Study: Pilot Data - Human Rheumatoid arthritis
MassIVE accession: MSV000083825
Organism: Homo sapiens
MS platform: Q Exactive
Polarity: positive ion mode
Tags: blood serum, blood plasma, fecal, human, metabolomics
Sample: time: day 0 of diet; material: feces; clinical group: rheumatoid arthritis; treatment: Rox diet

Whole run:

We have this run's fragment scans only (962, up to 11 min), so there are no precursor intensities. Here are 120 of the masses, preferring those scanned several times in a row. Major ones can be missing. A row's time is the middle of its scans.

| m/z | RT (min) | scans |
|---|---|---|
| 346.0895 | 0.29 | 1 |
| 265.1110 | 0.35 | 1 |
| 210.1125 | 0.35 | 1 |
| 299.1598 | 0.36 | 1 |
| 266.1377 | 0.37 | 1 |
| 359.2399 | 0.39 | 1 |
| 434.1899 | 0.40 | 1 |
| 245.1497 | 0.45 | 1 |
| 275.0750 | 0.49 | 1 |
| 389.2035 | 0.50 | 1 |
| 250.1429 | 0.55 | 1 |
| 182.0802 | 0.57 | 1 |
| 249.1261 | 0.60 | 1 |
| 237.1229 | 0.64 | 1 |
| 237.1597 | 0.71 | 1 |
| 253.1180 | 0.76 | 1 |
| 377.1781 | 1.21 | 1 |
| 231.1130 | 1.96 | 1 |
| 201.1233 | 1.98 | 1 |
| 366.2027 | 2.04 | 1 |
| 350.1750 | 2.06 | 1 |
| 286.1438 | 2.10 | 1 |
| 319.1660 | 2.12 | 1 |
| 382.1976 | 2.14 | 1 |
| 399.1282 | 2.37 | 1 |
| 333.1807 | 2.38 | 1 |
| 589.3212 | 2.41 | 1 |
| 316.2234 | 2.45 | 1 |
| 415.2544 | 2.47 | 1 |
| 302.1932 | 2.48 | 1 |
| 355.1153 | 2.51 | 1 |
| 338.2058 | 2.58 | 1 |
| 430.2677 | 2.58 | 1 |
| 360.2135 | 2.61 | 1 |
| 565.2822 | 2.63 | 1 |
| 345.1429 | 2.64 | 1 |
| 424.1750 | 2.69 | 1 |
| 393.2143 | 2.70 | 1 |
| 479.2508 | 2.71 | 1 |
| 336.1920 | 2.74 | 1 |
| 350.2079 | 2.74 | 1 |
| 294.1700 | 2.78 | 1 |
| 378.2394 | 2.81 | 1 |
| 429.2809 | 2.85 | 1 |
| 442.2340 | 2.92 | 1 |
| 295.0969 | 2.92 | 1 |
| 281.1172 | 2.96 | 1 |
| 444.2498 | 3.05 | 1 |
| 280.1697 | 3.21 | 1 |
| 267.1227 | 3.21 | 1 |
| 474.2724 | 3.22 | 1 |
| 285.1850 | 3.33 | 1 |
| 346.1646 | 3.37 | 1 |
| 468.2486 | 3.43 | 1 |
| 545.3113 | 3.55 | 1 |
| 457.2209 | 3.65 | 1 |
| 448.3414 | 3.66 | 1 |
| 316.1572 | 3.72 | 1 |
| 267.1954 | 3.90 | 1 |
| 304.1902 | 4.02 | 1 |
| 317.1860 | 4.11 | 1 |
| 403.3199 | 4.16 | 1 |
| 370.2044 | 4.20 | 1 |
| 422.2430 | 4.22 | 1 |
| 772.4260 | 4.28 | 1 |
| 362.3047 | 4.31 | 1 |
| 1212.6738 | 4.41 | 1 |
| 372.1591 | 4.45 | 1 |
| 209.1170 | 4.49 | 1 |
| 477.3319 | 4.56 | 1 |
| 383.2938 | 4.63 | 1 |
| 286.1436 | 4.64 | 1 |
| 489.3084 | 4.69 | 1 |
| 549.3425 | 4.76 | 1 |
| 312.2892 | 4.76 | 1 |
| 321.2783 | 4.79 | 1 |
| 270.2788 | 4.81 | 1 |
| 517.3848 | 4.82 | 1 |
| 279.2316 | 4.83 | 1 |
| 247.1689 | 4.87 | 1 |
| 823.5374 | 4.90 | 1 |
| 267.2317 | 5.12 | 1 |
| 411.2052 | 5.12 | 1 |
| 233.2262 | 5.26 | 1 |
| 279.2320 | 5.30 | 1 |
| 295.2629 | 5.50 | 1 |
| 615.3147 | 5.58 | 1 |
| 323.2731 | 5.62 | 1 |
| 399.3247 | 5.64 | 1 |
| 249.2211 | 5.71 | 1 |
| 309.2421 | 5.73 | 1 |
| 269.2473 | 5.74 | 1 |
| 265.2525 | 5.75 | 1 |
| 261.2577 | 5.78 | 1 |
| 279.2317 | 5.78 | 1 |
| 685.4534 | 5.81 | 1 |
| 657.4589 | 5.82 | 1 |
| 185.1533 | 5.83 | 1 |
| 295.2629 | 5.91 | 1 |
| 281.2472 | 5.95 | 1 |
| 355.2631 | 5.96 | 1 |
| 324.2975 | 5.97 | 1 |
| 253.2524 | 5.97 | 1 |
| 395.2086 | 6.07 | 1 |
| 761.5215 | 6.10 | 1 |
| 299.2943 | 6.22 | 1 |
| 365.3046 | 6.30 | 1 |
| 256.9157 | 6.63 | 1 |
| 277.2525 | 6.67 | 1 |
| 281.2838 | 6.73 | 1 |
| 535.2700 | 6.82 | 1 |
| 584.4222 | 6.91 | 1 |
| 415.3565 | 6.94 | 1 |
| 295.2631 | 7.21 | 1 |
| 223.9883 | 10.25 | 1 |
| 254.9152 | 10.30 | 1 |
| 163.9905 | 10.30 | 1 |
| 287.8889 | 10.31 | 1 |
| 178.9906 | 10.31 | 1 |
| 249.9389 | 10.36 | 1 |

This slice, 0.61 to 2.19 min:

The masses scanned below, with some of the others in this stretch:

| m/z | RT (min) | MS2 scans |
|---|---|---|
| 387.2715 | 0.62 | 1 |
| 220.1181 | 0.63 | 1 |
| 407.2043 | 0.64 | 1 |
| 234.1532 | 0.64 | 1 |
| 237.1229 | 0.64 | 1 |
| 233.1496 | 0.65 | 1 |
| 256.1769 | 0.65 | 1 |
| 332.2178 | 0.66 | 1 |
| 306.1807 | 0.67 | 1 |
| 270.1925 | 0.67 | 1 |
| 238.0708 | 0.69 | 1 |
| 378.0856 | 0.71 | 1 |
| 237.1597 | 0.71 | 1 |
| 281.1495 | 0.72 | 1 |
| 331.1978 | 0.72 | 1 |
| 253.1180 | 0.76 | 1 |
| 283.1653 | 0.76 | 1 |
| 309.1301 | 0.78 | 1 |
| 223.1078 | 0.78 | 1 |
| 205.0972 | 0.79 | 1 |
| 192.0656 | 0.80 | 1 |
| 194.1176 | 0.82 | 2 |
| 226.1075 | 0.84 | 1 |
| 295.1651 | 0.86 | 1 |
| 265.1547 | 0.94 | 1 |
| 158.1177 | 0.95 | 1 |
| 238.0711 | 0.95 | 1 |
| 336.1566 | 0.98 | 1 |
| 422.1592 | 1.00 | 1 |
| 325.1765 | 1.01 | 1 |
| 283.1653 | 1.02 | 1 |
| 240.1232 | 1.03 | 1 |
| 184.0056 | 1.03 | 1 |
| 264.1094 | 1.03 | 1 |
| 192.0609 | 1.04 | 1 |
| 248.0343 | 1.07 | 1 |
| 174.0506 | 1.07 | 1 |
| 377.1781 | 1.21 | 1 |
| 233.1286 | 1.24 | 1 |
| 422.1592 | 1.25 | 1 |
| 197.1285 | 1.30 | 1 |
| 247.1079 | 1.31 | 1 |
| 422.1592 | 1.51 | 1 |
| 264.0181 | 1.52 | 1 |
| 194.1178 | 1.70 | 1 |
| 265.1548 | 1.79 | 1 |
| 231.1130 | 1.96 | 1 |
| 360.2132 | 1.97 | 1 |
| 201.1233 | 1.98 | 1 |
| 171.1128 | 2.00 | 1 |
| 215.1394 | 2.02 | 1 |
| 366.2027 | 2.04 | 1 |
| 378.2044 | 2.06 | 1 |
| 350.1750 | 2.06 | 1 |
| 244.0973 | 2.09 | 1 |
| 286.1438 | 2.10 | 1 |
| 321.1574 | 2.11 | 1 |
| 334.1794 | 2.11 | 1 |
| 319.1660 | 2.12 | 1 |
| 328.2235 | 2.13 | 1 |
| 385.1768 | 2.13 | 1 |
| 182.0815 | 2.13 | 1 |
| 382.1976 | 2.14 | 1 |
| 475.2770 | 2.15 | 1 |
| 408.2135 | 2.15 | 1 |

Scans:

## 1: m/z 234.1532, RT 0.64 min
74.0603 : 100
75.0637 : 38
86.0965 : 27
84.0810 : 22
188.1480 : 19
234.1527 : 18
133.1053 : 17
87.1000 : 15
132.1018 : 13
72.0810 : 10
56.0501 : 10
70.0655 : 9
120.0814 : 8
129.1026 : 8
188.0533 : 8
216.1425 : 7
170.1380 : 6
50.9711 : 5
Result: Tentatively Ile-Thr, CCC(C)C(N)C(=O)NC(C(=O)O)C(C)O or a related isomer (C10H20N2O4, [M+H]+). Confidence 0.50. Likely class: Carboxylic acids and derivatives. What was isolated is the M+1 isotope of that ion.

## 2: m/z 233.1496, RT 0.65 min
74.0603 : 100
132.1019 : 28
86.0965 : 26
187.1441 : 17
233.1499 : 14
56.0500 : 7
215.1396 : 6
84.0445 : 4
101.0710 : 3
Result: Likely formula C10H20N2O4 ([M+H]+, ion C10H21N2O4+). Confidence 0.99. Likely class: Carboxylic acids and derivatives.
Peak formulas, by exact mass:
- 233.1499 C10H21N2O4+ precursor
- 215.1396 C10H19N2O3+ (H2O lost)
- 187.1441 C9H19N2O2+ (CH2O2 lost)
- 132.1019 C6H14NO2+ (C4H7NO2 lost)
- 86.0965 C5H12N+ (C5H9NO4 lost)
- 74.0603 C3H8NO+ (C7H13NO3 lost)
- 56.0500 C3H6N+ (C7H15NO4 lost)

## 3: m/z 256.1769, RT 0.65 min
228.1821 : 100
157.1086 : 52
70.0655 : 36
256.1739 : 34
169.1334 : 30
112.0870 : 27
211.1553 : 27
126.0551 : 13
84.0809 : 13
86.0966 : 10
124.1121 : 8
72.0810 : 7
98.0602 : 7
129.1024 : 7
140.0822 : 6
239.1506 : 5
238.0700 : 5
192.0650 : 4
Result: Ion formula probably C11H22N5O2+. Confidence 0.66. Likely class: Carboxylic acids and derivatives.
Peak formulas, by exact mass:
- 256.1739 C11H22N5O2+ precursor
- 239.1506 C11H19N4O2+ (NH3 lost)
- 228.1821 C10H22N5O+ (CO lost)
- 211.1553 C10H19N4O+ (CH3NO lost)
- 169.1334 C9H17N2O+ (C2H5N3O lost)
- 157.1086 C6H13N4O+ (C5H9NO lost)
- 140.0822 C6H10N3O+ (C5H12N2O lost)
- 129.1024 C6H13N2O+ (C5H9N3O lost)
- 126.0551 C6H8NO2+ (C5H14N4 lost)
- 124.1121 C8H14N+ (C3H8N4O2 lost)
- 112.0870 C5H10N3+ (C6H12N2O2 lost)
- 98.0602 C5H8NO+ (C6H14N4O lost)
- 86.0966 C5H12N+ (C6H10N4O2 lost)
- 84.0809 C5H10N+ (C6H12N4O2 lost)
- 72.0810 C4H10N+ (C7H12N4O2 lost)
- 70.0655 C4H8N+ (C7H14N4O2 lost)

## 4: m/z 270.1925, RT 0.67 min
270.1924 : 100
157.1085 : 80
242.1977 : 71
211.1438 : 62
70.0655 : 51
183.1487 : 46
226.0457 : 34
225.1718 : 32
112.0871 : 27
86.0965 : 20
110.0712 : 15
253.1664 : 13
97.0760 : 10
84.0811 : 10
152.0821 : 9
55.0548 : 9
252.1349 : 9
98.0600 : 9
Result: Tentatively cyclo(L-Leu-Arg), CC(C)CC1NC(=O)C(CCCNC(=N)N)NC1=O or a related isomer (C12H23N5O2, [M+H]+). Confidence 0.53. Likely class: Carboxylic acids and derivatives.
Peak formulas, by exact mass:
- 270.1924 C12H24N5O2+ precursor
- 253.1664 C12H21N4O2+ (NH3 lost)
- 242.1977 C11H24N5O+ (CO lost)
- 225.1718 C11H21N4O+ (CH3NO lost)
- 211.1438 C11H19N2O2+ (CH5N3 lost)
- 183.1487 C10H19N2O+ (C2H5N3O lost)
- 157.1085 C6H13N4O+ (C6H11NO lost)
- 152.0821 C7H10N3O+ (C5H14N2O lost)
- 112.0871 C5H10N3+ (C7H14N2O2 lost)
- 110.0712 C5H8N3+ (C7H16N2O2 lost)
- 98.0600 C5H8NO+ (C7H16N4O lost)
- 97.0760 C5H9N2+ (C7H15N3O2 lost)
- 86.0965 C5H12N+ (C7H12N4O2 lost)
- 84.0811 C5H10N+ (C7H14N4O2 lost)
- 70.0655 C4H8N+
- 55.0548 C4H7+

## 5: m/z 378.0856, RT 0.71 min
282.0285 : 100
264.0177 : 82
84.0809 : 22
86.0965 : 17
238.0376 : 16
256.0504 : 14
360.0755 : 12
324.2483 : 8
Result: Mass differences fit H2O to 360.0755. Small ions: 86.0965 C5H12N+, 84.0809 C5H10N+. Candidate ion formulas, none certain: C17H17ClN3O5+, score 0.10. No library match.

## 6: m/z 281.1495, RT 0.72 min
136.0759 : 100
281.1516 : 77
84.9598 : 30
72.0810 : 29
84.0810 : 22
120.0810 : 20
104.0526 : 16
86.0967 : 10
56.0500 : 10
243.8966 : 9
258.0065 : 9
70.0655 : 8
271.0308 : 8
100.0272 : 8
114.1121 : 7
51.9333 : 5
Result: Small ions: 136.0759 C8H10NO+, 120.0810 C8H10N+, 86.0967 C5H12N+, 84.0810 C5H10N+, 72.0810 C4H10N+, 70.0655 C4H8N+, 56.0500 C3H6N+. No confident formula. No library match.

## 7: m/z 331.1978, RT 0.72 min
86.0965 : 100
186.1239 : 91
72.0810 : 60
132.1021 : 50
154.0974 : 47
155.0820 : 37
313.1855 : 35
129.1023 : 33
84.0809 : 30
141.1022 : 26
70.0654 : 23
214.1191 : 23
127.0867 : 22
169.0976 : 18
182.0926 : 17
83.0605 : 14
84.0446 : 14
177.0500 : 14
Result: Tentatively Asn-Val-Val, CC(C)C(NC(=O)C(NC(=O)C(N)CC(N)=O)C(C)C)C(=O)O or a related isomer (C14H26N4O5, [M+H]+). Confidence 0.51. Likely class: Polypeptides.
Peak formulas, by exact mass:
- 214.1191 C9H16N3O3+ (C5H11NO2 lost)
- 186.1239 C8H16N3O2+ (C6H11NO3 lost)
- 182.0926 C8H12N3O2+ (C6H15NO3 lost)
- 177.0500 C5H9N2O5+ (C9H18N2 lost)
- 169.0976 C8H13N2O2+ (C6H14N2O3 lost)
- 155.0820 C7H11N2O2+ (C7H16N2O3 lost)
- 154.0974 C7H12N3O+ (C7H15NO4 lost)
- 141.1022 C7H13N2O+ (C7H14N2O4 lost)
- 132.1021 C6H14NO2+ (C8H13N3O3 lost)
- 129.1023 C6H13N2O+
- 127.0867 C6H11N2O+
- 86.0965 C5H12N+
- 84.0809 C5H10N+
- 84.0446 C4H6NO+
- 83.0605 C4H7N2+
- 72.0810 C4H10N+
- 70.0654 C4H8N+
Possible structures for C14H26N4O5 [M+H]+ (probability):
- Asn-Val-Val, CC(C)C(NC(=O)C(NC(=O)C(N)CC(N)=O)C(C)C)C(=O)O, p=0.35
- Gln-Ala-Leu, CC(C)CC(NC(=O)C(C)NC(=O)C(N)CCC(N)=O)C(=O)O, p=0.04
- something else, p=0.61

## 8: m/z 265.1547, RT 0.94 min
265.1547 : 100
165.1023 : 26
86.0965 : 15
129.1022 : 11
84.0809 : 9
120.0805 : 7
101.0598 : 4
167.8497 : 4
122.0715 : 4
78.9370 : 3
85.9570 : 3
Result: Ion formula probably C14H21N2O3+. Confidence 0.71.
Peak formulas, by exact mass:
- 265.1547 C14H21N2O3+ precursor
- 165.1023 C9H13N2O+ (C5H8O2 lost)
- 129.1022 C6H13N2O+ (C8H8O2 lost)
- 120.0805 C8H10N+ (C6H11NO3 lost)
- 101.0598 C5H9O2+ (C9H12N2O lost)
- 86.0965 C5H12N+ (C9H9NO3 lost)
- 84.0809 C5H10N+ (C9H11NO3 lost)

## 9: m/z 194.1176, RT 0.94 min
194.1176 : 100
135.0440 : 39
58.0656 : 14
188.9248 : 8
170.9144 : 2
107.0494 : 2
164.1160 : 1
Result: Tentatively (4-carboxyphenyl)methyl-trimethylazanium, C[N+](C)(C)Cc1ccc(C(=O)O)cc1 or a related isomer (C11H16NO2, [M]+). Confidence 0.52. Likely class: Benzene and substituted derivatives.
Peak formulas, by exact mass:
- 194.1176 C11H16NO2+ precursor
- 135.0440 C8H7O2+ (C3H9N lost)
- 107.0494 C7H7O+ (C4H9NO lost)
- 58.0656 C3H8N+ (C8H8O2 lost)
Possible structures for C11H16NO2 [M]+ (probability):
- (4-carboxyphenyl)methyl-trimethylazanium, C[N+](C)(C)Cc1ccc(C(=O)O)cc1, p=0.39
- (3-carboxyphenyl)methyl-trimethylazanium, C[N+](C)(C)Cc1cccc(C(=O)O)c1, p=0.03
- something else, p=0.58

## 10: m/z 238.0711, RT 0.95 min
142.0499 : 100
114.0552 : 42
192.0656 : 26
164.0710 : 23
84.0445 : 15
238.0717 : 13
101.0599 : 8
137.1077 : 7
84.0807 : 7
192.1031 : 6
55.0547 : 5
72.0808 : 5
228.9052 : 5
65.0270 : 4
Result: Tentatively O=C(CN1C(=O)CCC1C(=O)O)c1ccco1 (C11H11NO5, [M+H]+). Confidence 0.66. Likely class: Carboxylic acids and derivatives.
Peak formulas, by exact mass:
- 238.0717 C11H12NO5+ precursor
- 192.0656 C10H10NO3+ (CH2O2 lost)
- 164.0710 C9H10NO2+ (C2H2O3 lost)
- 142.0499 C6H8NO3+ (C5H4O2 lost)
- 114.0552 C5H8NO2+ (C6H4O3 lost)
- 101.0599 C5H9O2+ (C6H3NO3 lost)
- 84.0445 C4H6NO+ (C7H6O4 lost)
- 55.0547 C4H7+ (C7H5NO5 lost)
Possible structures for C11H11NO5 [M+H]+ (probability):
- O=C(CN1C(=O)CCC1C(=O)O)c1ccco1, p=0.66
- something else, p=0.34

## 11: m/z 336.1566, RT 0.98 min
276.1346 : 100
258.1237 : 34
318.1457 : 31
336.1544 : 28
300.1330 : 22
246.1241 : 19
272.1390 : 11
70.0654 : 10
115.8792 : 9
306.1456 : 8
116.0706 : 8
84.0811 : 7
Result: Mass differences fit H2O to 318.1457, C2H4O2 to 276.1346. Small ions: 116.0706 C5H10NO2+, 84.0811 C5H10N+, 70.0654 C4H8N+. No confident formula. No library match.

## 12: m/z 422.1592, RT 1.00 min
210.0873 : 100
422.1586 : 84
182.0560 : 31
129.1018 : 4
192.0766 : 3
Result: Likely formula C19H24ClN5O4 ([M+H]+, ion C19H25ClN5O4+). Confidence 0.85. Likely class: Diazinanes.
Peak formulas, by exact mass:
- 422.1586 C19H25ClN5O4+ precursor
- 210.0873 C9H12N3O3+
- 182.0560 C7H8N3O3+
- 129.1018 C6H13N2O+
Possible structures for C19H24ClN5O4 [M+H]+ (probability):
- O=c1n(CCCN2CCN(c3ccc(O)c(Cl)c3)CC2)nc2n1C=CC(O)C2O, p=0.50
- something else, p=0.50

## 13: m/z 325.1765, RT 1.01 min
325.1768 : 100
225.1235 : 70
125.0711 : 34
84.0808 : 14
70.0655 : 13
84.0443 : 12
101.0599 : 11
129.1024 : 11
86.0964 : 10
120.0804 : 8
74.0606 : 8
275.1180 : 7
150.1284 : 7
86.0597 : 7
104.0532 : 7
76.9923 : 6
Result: Small ions: 129.1024 C6H13N2O+, 125.0711 C6H9N2O+, 120.0804 C8H10N+, 101.0599 C5H9O2+, 86.0964 C5H12N+, 86.0597 C4H8NO+, 84.0808 C5H10N+, 84.0443 C4H6NO+, 74.0606 C3H8NO+, 70.0655 C4H8N+. Candidate ion formulas, none certain: C16H25N2O5+, score 0.08. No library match.

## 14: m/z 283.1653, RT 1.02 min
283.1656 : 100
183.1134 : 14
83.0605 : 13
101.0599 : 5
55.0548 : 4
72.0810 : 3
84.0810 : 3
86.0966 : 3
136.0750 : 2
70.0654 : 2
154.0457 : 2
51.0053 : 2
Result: Ion formula probably C14H23N2O4+. Confidence 0.62.
Peak formulas, by exact mass:
- 283.1656 C14H23N2O4+ precursor
- 183.1134 C9H15N2O2+ (C5H8O2 lost)
- 136.0750 C8H10NO+ (C6H13NO3 lost)
- 101.0599 C5H9O2+ (C9H14N2O2 lost)
- 86.0966 C5H12N+ (C9H11NO4 lost)
- 84.0810 C5H10N+ (C9H13NO4 lost)
- 83.0605 C4H7N2+
- 72.0810 C4H10N+
- 70.0654 C4H8N+
- 55.0548 C4H7+
Possible structures for C14H23N2O4 [M]+ (probability):
- Cc1n(CCCCC(=O)O)cc[n+]1CCCCC(=O)O (in silico), p=0.16
- something else, p=0.84

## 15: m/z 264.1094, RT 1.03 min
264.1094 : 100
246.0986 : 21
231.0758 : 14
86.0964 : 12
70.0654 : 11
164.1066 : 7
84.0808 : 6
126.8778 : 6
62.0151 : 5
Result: Mass differences fit H2O to 246.0986. Small ions: 86.0964 C5H12N+, 84.0808 C5H10N+, 70.0654 C4H8N+. No confident formula. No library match.

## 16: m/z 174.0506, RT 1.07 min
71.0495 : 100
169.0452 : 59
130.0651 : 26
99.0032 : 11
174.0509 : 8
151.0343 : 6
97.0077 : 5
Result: No confident formula. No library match.

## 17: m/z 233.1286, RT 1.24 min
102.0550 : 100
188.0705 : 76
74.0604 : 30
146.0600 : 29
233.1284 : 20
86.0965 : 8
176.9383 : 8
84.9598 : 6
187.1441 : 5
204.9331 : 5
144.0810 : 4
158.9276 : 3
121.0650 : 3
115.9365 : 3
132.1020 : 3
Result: Tentatively 2-(dimethylamino)-3-(1H-indol-3-yl)propanoic acid, CN(C)C(Cc1c[nH]c2ccccc12)C(=O)O (C13H16N2O2, [M+H]+). Confidence 0.69. Likely class: Indoles and derivatives.
Peak formulas, by exact mass:
- 233.1284 C13H17N2O2+ precursor
- 188.0705 C11H10NO2+ (C2H7N lost)
- 146.0600 C9H8NO+ (C4H9NO lost)
- 102.0550 C4H8NO2+ (C9H9N lost)
- 86.0965 C5H12N+ (C8H5NO2 lost)
- 74.0604 C3H8NO+ (C10H9NO lost)
Possible structures for C13H16N2O2 [M+H]+ (probability):
- 2-(dimethylamino)-3-(1H-indol-3-yl)propanoic acid, CN(C)C(Cc1c[nH]c2ccccc12)C(=O)O, p=0.69
- something else, p=0.31

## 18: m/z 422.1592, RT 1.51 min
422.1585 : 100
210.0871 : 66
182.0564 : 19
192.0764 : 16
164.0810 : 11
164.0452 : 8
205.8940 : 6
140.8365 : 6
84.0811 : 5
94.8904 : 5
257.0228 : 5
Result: Likely formula C19H24ClN5O4 ([M+H]+, ion C19H25ClN5O4+). Confidence 0.81.
Peak formulas, by exact mass:
- 422.1585 C19H25ClN5O4+ precursor
- 210.0871 C9H12N3O3+
- 192.0764 C9H10N3O2+
- 182.0564 C7H8N3O3+
- 164.0810 C8H10N3O+
- 164.0452 C7H6N3O2+
- 84.0811 C5H10N+
Possible structures for C19H24ClN5O4 [M+H]+ (probability):
- O=c1n(CCCN2CCN(c3ccc(O)c(Cl)c3)CC2)nc2n1C=CC(O)C2O, p=0.50
- something else, p=0.50

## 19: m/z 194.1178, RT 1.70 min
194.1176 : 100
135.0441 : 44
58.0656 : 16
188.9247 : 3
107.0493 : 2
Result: Tentatively (4-carboxyphenyl)methyl-trimethylazanium, C[N+](C)(C)Cc1ccc(C(=O)O)cc1 (C11H16NO2, [M]+). Confidence 0.58.
Peak formulas, by exact mass:
- 194.1176 C11H16NO2+ precursor
- 135.0441 C8H7O2+ (C3H9N lost)
- 107.0493 C7H7O+ (C4H9NO lost)
- 58.0656 C3H8N+ (C8H8O2 lost)
Possible structures for C11H16NO2 [M]+ (probability):
- (4-carboxyphenyl)methyl-trimethylazanium, C[N+](C)(C)Cc1ccc(C(=O)O)cc1, p=0.58
- (3-carboxyphenyl)methyl-trimethylazanium, C[N+](C)(C)Cc1cccc(C(=O)O)c1, p=0.06
- something else, p=0.36

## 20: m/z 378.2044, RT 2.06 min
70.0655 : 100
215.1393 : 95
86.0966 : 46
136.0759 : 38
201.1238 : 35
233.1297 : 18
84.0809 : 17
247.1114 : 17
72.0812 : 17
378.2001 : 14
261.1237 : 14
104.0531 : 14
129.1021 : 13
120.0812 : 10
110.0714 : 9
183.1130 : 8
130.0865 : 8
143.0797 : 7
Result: Small ions: 136.0759 C8H10NO+, 130.0865 C6H12NO2+, 129.1021 C6H13N2O+, 120.0812 C8H10N+, 110.0714 C5H8N3+, 86.0966 C5H12N+, 84.0809 C5H10N+, 72.0812 C4H10N+, 70.0655 C4H8N+. No confident formula. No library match.

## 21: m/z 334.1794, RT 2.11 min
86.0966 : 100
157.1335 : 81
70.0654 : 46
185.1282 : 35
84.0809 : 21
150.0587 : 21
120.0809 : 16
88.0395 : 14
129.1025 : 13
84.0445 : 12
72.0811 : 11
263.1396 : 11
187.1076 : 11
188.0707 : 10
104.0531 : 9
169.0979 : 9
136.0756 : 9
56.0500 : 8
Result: Small ions: 157.1335 C8H17N2O+, 136.0756 C8H10NO+, 129.1025 C6H13N2O+, 120.0809 C8H10N+, 88.0395 C3H6NO2+, 86.0966 C5H12N+, 84.0809 C5H10N+, 84.0445 C4H6NO+, 72.0811 C4H10N+, 70.0654 C4H8N+, 56.0500 C3H6N+. Candidate ion formulas, none certain: C14H28N3O4S+, score 0.48. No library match.

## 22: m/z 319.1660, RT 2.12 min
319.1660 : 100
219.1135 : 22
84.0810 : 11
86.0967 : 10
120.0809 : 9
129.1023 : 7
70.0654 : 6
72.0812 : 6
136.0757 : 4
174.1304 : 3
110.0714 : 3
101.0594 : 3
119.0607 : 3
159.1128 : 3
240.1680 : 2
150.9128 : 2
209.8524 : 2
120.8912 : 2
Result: Ion formula probably C17H23N2O4+. Confidence 0.68.
Peak formulas, by exact mass:
- 319.1660 C17H23N2O4+ precursor
- 219.1135 C12H15N2O2+ (C5H8O2 lost)
- 159.1128 C7H15N2O2+ (C10H8O2 lost)
- 136.0757 C8H10NO+ (C9H13NO3 lost)
- 129.1023 C6H13N2O+ (C11H10O3 lost)
- 120.0809 C8H10N+ (C9H13NO4 lost)
- 119.0607 C7H7N2+
- 101.0594 C5H9O2+
- 86.0967 C5H12N+
- 84.0810 C5H10N+
- 72.0812 C4H10N+
- 70.0654 C4H8N+

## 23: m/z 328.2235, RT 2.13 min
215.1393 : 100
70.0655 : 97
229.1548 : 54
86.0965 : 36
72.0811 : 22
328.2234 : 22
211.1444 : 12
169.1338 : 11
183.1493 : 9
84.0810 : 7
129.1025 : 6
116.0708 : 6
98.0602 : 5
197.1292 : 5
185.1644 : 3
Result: Likely formula C16H29N3O4 ([M+H]+, ion C16H30N3O4+). Confidence 0.99.
Peak formulas, by exact mass:
- 328.2234 C16H30N3O4+ precursor
- 229.1548 C11H21N2O3+ (C5H9NO lost)
- 215.1393 C10H19N2O3+ (C6H11NO lost)
- 211.1444 C11H19N2O2+ (C5H11NO2 lost)
- 197.1292 C10H17N2O2+ (C6H13NO2 lost)
- 183.1493 C10H19N2O+ (C6H11NO3 lost)
- 169.1338 C9H17N2O+ (C7H13NO3 lost)
- 129.1025 C6H13N2O+ (C10H17NO3 lost)
- 116.0708 C5H10NO2+
- 98.0602 C5H8NO+
- 86.0965 C5H12N+
- 84.0810 C5H10N+
- 72.0811 C4H10N+
- 70.0655 C4H8N+
Possible structures for C16H29N3O4 [M+H]+ (probability):
- Ile-Pro-Val, CCC(C)C(N)C(=O)N1CCCC1C(=O)NC(C(=O)O)C(C)C, p=0.28
- Leu-Pro-Val, CC(C)CC(N)C(=O)N1CCCC1C(=O)NC(C(=O)O)C(C)C, p=0.10
- CCC(C)C(NC(=O)C1CCCN1C(=O)C(N)C(C)C)C(=O)O, p=0.03
- something else, p=0.59

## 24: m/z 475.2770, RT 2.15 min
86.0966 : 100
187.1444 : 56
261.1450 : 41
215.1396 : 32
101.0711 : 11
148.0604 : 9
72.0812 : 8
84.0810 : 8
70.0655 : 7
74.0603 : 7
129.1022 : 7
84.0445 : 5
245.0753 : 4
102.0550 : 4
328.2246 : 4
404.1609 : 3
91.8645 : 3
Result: Likely formula C21H38N4O8 ([M+H]+, ion C21H39N4O8+). Confidence 0.89.
Peak formulas, by exact mass:
- 261.1450 C11H21N2O5+
- 215.1396 C10H19N2O3+
- 187.1444 C9H19N2O2+
- 148.0604 C5H10NO4+
- 129.1022 C6H13N2O+
- 101.0711 C4H9N2O+
- 86.0966 C5H12N+
- 84.0810 C5H10N+
- 84.0445 C4H6NO+
- 74.0603 C3H8NO+
- 72.0812 C4H10N+
- 70.0655 C4H8N+

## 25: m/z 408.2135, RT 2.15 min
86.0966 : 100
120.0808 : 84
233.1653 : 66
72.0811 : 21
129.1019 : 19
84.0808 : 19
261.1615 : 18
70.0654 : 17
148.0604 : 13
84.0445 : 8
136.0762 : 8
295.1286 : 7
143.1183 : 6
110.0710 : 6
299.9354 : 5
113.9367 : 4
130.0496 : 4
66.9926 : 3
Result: Likely formula C20H29N3O6 ([M+H]+, ion C20H30N3O6+). Confidence 0.98. Likely class: Polypeptides.
Peak formulas, by exact mass:
- 295.1286 C14H19N2O5+ (C6H11NO lost)
- 233.1653 C14H21N2O+ (C6H9NO5 lost)
- 148.0604 C5H10NO4+
- 143.1183 C7H15N2O+
- 136.0762 C8H10NO+
- 129.1019 C6H13N2O+
- 120.0808 C8H10N+
- 110.0710 C5H8N3+
- 86.0966 C5H12N+
- 84.0808 C5H10N+
- 84.0445 C4H6NO+
- 72.0811 C4H10N+
- 70.0654 C4H8N+
Possible structures for C20H29N3O6 [M+H]+ (probability):
- Leu-Phe-Glu, CC(C)CC(N)C(=O)NC(Cc1ccccc1)C(=O)NC(CCC(=O)O)C(=O)O, p=0.28
- Ile-Phe-Glu, CCC(C)C(N)C(=O)NC(Cc1ccccc1)C(=O)NC(CCC(=O)O)C(=O)O, p=0.17
- something else, p=0.55

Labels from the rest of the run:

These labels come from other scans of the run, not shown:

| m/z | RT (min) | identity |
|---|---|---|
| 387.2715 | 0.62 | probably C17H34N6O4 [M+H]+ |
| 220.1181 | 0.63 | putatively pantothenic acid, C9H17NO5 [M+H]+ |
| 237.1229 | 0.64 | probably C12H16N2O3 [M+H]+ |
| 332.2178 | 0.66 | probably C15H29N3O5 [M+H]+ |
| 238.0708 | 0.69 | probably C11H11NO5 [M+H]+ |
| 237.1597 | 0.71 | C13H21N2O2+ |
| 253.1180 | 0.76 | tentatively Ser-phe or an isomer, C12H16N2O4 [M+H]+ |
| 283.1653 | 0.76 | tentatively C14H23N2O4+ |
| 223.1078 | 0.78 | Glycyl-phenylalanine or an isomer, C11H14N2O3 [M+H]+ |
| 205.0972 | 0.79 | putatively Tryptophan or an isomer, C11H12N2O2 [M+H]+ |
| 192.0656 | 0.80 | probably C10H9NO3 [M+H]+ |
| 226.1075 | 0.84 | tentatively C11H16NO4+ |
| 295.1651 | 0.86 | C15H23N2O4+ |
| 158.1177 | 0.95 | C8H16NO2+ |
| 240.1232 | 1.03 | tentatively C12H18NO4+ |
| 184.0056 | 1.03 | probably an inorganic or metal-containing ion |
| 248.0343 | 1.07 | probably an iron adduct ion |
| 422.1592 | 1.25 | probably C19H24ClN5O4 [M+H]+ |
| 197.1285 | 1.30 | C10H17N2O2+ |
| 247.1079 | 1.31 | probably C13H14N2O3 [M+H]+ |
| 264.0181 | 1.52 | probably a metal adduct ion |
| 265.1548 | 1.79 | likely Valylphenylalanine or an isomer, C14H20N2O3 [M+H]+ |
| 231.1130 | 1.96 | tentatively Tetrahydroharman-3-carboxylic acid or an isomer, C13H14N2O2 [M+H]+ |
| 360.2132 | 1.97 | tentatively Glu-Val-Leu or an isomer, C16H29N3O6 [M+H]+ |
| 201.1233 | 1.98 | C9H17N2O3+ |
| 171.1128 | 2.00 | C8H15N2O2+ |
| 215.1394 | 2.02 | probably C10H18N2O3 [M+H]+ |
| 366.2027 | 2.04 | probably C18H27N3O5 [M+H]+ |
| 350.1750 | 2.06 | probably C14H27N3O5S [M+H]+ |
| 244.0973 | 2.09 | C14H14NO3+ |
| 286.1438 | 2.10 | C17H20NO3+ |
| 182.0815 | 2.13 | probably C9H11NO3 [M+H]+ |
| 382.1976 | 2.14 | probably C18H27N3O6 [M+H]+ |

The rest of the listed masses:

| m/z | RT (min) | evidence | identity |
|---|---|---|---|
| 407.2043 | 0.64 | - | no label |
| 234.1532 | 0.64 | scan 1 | perhaps an isotope peak of C10H21N2O4+ |
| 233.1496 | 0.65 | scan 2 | probably C10H20N2O4 [M+H]+ |
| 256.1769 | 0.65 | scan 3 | tentatively C11H22N5O2+ |
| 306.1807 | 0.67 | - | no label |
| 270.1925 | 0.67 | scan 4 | tentatively cyclo(L-Leu-Arg) or an isomer, C12H23N5O2 [M+H]+ |
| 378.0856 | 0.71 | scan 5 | no label |
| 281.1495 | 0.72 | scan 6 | no label |
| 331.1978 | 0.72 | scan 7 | tentatively Asn-Val-Val or an isomer, C14H26N4O5 [M+H]+ |
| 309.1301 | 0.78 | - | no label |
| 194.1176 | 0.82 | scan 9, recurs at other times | tentatively (4-carboxyphenyl)methyl-trimethylazanium or an isomer, C11H16NO2 [M]+, usually a lab contaminant (perhaps background, or a peak's tail) |
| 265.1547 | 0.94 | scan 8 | tentatively C14H21N2O3+ |
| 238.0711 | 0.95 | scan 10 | tentatively O=C(CN1C(=O)CCC1C(=O)O)c1ccco1, C11H11NO5 [M+H]+ |
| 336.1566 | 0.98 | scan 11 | no label |
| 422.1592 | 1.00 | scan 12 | probably C19H24ClN5O4 [M+H]+ |
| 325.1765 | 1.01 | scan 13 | no label |
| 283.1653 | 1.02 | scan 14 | tentatively C14H23N2O4+ |
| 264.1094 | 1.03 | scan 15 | no label |
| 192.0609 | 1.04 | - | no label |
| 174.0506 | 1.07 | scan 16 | no label |
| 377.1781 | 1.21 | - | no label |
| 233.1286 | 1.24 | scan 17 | tentatively 2-(dimethylamino)-3-(1H-indol-3-yl)propanoic acid, C13H16N2O2 [M+H]+ |
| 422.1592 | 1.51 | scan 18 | probably C19H24ClN5O4 [M+H]+ |
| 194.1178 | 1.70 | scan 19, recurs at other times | tentatively (4-carboxyphenyl)methyl-trimethylazanium, C11H16NO2 [M]+, usually a lab contaminant (perhaps background, or a peak's tail) |
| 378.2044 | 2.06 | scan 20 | no label |
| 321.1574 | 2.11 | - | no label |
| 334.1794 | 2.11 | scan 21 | no label |
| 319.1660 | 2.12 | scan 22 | tentatively C17H23N2O4+ |
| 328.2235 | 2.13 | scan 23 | probably C16H29N3O4 [M+H]+ |
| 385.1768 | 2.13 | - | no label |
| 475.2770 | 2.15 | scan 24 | probably C21H38N4O8 [M+H]+ |
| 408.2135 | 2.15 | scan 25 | probably C20H29N3O6 [M+H]+ |